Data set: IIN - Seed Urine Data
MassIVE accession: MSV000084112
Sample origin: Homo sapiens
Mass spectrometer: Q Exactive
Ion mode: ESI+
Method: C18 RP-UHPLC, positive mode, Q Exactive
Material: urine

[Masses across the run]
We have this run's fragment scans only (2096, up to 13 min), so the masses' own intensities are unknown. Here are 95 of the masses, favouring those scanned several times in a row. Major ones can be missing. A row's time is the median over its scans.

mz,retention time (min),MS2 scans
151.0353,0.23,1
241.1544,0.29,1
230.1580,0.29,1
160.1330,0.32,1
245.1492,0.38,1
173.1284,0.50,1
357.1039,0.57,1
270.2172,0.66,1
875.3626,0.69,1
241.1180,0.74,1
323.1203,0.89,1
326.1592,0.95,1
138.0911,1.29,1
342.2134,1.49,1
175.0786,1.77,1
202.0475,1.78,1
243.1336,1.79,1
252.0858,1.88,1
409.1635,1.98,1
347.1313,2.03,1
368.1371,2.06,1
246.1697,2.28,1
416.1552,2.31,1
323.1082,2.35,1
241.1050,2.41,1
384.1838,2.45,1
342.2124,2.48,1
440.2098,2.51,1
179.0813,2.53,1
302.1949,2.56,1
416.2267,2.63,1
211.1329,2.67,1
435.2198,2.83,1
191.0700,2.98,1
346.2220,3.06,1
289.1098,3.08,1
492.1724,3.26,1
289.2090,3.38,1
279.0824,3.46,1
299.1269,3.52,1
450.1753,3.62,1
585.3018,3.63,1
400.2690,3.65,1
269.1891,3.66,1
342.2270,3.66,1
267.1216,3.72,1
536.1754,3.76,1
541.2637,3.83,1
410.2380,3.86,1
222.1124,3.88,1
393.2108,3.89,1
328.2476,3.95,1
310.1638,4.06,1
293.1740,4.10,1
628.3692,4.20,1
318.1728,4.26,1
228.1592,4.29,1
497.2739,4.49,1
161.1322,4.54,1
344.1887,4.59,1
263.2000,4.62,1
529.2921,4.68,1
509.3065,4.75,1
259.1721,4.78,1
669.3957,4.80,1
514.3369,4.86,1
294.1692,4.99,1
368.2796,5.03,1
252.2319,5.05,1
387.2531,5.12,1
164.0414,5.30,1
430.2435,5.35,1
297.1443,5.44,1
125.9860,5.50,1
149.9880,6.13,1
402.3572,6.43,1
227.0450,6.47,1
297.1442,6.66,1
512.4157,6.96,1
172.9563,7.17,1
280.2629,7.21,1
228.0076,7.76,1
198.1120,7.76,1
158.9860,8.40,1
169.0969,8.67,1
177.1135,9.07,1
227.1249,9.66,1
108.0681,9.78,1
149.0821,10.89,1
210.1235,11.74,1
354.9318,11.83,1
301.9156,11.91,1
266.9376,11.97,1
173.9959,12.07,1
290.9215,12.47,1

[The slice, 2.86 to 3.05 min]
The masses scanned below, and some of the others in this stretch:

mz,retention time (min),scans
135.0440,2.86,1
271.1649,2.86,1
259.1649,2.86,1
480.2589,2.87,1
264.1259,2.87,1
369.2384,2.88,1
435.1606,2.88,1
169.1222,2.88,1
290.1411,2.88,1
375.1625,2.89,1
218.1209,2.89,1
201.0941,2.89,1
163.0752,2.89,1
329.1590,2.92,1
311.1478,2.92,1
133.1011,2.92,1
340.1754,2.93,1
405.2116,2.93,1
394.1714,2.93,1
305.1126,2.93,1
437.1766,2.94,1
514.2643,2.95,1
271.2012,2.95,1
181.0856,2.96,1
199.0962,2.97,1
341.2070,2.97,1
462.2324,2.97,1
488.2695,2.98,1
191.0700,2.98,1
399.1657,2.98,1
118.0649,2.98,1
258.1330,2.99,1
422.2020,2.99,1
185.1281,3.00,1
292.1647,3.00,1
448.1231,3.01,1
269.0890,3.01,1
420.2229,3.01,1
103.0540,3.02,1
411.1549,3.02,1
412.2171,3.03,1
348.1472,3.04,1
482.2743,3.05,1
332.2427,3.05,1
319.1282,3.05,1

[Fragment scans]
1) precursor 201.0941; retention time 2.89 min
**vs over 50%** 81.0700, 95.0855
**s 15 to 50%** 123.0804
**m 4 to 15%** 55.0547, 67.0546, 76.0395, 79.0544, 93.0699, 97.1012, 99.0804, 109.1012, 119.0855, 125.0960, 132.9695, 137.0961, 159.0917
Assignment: Composition C10H17O2S+; not identified further.

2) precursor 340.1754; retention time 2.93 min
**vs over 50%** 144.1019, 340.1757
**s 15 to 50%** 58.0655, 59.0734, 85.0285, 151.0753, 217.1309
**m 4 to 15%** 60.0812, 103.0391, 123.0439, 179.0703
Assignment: Likely formula C17H25NO6 ([M+H]+, ion C17H26NO6+).
Possible structures for C17H25NO6 [M+H]+ (probability):
COc1ccc(OC(C)C(=O)OC(CC(=O)[O-])C[N+](C)(C)C)cc1 (in silico) (0.13)
not listed (0.87)

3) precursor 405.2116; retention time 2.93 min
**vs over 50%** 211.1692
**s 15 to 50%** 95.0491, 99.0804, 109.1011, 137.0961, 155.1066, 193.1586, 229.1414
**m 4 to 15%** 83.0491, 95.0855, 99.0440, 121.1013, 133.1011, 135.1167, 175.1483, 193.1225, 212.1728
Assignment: Tentative composition C19H33O9+. This ion alone may not settle the call.

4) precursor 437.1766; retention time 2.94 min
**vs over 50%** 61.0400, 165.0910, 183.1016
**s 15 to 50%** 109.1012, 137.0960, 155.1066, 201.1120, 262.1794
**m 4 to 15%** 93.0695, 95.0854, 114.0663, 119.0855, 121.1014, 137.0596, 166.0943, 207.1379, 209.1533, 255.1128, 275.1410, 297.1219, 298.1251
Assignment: By mass alone: 155.1066 C9H15O2+, 137.0960 C9H13O+, 119.0855 C9H11+, 109.1012 C8H13+, 95.0854 C7H11+. Ranked ion formulas (unconfirmed): C17H29N2O11+ 0.59. If right, neutral C17H28N2O11, [M+H]+. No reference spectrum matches.

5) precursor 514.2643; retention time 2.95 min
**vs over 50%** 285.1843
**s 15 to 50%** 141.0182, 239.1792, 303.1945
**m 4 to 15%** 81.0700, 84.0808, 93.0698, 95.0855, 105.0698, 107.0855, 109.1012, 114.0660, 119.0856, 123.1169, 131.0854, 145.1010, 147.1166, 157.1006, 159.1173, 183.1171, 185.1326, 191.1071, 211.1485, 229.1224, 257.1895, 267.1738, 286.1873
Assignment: Likely formula C25H36O10 ([M+NH4]+, ion C25H40NO10+).

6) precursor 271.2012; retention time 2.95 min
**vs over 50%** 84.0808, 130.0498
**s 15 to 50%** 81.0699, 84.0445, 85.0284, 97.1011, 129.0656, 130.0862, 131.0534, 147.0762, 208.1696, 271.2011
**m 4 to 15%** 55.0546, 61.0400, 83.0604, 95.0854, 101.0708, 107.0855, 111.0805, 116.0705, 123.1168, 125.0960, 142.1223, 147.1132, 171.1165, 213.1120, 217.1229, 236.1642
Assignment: Tentative composition C14H27N2O3+.

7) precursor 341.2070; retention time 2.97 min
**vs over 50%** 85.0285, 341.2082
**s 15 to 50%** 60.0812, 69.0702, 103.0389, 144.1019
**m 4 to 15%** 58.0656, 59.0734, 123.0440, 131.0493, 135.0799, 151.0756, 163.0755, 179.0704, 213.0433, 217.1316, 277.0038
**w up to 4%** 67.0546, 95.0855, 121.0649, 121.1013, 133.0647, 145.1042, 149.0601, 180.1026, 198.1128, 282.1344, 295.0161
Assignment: Tentative composition C17H29N2O5+. A better scan would help confirm this.

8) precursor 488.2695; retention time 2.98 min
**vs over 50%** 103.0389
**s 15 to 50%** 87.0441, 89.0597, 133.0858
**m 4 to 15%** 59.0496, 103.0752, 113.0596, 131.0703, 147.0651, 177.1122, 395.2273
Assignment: Likely formula C20H38O12 ([M+NH4]+, ion C20H42NO12+). Class: Carboxylic acids and derivatives.
Possible structures for C20H38O12 [M+NH4]+ (probability):
CCOC(=O)COCCOCCOCCOCCOCCOCCOCCOCC(=O)O (in silico) (0.15)
COC(=O)CCOCCOCCOCCOCCOCCOCCOCCOCC(=O)O (0.13)
COC(=O)COCCOCCOCCOCCOCCOCCOCCOCC(=O)OC (0.04)
CC(=O)OCCOCCOCCOCCOCCOCCOCCOCCOCC(=O)O (0.03)
not listed (0.65)

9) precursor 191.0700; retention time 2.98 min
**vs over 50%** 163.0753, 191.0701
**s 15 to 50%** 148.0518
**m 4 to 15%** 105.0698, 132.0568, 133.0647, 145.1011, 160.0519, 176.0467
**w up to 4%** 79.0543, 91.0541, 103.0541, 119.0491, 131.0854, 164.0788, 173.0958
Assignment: Level 2: 3,4-Dimethoxycinnamic acid | C11H12O4 | [M+H-H2O]+ | COc1ccc(C=CC(=O)O)cc1OC. Class: Phenylpropanoids and polyketides > Cinnamic acids and derivatives.

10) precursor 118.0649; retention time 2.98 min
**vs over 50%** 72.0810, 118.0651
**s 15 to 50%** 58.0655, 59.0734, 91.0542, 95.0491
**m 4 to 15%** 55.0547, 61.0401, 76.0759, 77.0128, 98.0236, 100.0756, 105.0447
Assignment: Neutral losses: HCN to 91.0542. Tentative composition C8H8N+.

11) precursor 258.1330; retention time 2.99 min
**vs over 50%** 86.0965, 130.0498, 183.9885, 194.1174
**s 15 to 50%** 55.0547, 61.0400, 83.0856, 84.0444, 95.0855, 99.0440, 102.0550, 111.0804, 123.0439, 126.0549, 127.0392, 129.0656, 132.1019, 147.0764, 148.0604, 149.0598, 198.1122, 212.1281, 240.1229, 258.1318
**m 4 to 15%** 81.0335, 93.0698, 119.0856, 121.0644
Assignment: Likely formula C12H19NO5 ([M+H]+, ion C12H20NO5+). Class: Carboxylic acids and derivatives.
Possible structures for C12H19NO5 [M+H]+ (probability):
2-[[(E)-hept-2-enoyl]amino]pentanedioic acid, CCCCC=CC(=O)NC(CCC(=O)O)C(=O)O (0.18)
CCC(C)C(NC(=O)CC=CCC(=O)O)C(=O)O (in silico) (0.03)
not listed (0.79)

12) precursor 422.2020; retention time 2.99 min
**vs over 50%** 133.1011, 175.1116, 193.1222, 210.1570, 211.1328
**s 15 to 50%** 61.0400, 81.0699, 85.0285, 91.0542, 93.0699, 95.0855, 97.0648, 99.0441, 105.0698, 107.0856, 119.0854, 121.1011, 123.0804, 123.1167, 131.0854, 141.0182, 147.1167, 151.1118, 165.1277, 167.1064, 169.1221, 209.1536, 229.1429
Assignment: Tentative composition C18H32NO10+.

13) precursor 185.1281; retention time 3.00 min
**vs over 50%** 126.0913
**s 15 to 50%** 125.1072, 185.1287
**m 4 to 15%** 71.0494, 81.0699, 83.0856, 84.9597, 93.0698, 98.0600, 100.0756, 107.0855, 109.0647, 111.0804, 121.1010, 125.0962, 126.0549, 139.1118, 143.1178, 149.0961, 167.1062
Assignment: Neutral losses: C2H2O to 143.1178, C2H4O2 to 125.1072. Likely formula C9H16N2O2 ([M+H]+, ion C9H17N2O2+).
Possible structures for C9H16N2O2 [M+H]+ (probability):
N-[3-(2-oxopyrrolidin-1-yl)propyl]acetamide, CC(=O)NCCCN1CCCC1=O (0.41)
not listed (0.59)

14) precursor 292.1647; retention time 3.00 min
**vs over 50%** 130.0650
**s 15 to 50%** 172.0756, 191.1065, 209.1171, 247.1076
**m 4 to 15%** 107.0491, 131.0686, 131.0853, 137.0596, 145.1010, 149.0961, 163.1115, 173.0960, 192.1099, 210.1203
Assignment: Neutral losses: C2H7N to 247.1076. Likely formula C15H18N2O3 ([M+NH4]+, ion C15H22N3O3+).

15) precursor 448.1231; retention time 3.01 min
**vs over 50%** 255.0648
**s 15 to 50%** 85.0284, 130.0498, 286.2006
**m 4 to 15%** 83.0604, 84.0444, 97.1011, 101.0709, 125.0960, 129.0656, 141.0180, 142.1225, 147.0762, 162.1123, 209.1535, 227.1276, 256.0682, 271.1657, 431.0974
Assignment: Composition C21H22NO10+; not identified further.

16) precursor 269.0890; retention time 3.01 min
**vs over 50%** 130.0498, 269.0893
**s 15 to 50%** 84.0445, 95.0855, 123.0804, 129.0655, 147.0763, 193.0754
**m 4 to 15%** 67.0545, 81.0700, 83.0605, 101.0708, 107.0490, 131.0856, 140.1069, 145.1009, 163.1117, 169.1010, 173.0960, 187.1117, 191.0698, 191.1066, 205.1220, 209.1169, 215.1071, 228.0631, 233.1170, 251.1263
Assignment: By mass alone: 130.0498 C5H8NO3+, 129.0655 C5H9N2O2+, 123.0804 C8H11O+, 95.0855 C7H11+, 84.0445 C4H6NO+. Commonly read as 84.0445 (glutamate or glutamine fragment), though other structures fit. No formula scored well. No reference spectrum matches.

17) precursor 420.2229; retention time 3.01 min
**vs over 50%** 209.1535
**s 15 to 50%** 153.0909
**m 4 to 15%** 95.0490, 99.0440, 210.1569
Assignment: Likely formula C19H30O9 ([M+NH4]+, ion C19H34NO9+). A better scan would help confirm this.

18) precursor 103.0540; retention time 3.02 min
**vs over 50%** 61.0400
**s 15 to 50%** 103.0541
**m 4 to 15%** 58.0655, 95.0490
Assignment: Composition C8H7+; not identified further. May be an in-source fragment. Much of the strong signal is not assigned to this ion.

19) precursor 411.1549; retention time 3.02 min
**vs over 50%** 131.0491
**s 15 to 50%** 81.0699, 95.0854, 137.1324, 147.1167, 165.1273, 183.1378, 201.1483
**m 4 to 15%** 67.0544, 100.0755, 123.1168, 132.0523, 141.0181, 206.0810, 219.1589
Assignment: Tentative composition C22H23N2O6+.

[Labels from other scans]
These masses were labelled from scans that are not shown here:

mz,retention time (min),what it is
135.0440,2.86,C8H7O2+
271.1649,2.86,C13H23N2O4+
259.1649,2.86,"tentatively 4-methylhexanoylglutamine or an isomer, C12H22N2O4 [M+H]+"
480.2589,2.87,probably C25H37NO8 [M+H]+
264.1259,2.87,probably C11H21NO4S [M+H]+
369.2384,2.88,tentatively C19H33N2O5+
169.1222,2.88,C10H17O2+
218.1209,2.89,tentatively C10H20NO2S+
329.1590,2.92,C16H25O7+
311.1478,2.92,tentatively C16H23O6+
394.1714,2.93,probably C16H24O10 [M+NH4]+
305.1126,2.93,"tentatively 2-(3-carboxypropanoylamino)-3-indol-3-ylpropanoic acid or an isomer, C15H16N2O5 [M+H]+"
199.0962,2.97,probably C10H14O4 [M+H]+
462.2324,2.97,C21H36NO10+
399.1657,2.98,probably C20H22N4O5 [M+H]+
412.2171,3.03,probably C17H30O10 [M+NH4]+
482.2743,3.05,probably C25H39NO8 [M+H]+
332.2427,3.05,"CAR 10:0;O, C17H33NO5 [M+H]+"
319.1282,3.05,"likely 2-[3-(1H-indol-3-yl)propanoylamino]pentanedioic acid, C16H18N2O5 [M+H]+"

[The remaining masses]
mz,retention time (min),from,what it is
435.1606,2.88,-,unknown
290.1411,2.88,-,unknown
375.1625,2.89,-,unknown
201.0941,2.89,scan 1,C10H17O2S+
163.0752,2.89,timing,probably [M+H-2H2O]+ of the molecule that gives 199.0962 (C10H14O4)
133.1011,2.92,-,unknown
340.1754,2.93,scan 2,probably C17H25NO6 [M+H]+
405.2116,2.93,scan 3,tentatively C19H33O9+
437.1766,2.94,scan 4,unknown
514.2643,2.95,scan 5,probably C25H36O10 [M+NH4]+
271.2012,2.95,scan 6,tentatively C14H27N2O3+
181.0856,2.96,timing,probably [M+H-H2O]+ of the molecule that gives 199.0962 (C10H14O4)
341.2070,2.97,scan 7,tentatively C17H29N2O5+
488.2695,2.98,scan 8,probably C20H38O12 [M+NH4]+
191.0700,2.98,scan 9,"putatively 3,4-Dimethoxycinnamic acid, C11H12O4 [M+H-H2O]+"
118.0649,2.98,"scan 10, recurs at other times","tentatively C8H8N+ (perhaps background, or a peak's tail)"
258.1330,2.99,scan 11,probably C12H19NO5 [M+H]+
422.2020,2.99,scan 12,tentatively C18H32NO10+
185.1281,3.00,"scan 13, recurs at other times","probably C9H16N2O2 [M+H]+ (perhaps background, or a peak's tail)"
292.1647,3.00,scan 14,probably C15H18N2O3 [M+NH4]+
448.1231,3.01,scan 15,C21H22NO10+
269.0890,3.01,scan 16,unknown
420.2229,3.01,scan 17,probably C19H30O9 [M+NH4]+
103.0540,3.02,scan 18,probably C8H7+ (the spectrum may be mixed)
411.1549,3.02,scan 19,tentatively C22H23N2O6+
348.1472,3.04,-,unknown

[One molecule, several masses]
- At 2.97 min, 3 masses probably come from one molecule, C10H14O4: 199.0962 [M+H]+, 181.0856 [M+H-H2O]+ and 163.0752 [M+H-2H2O]+.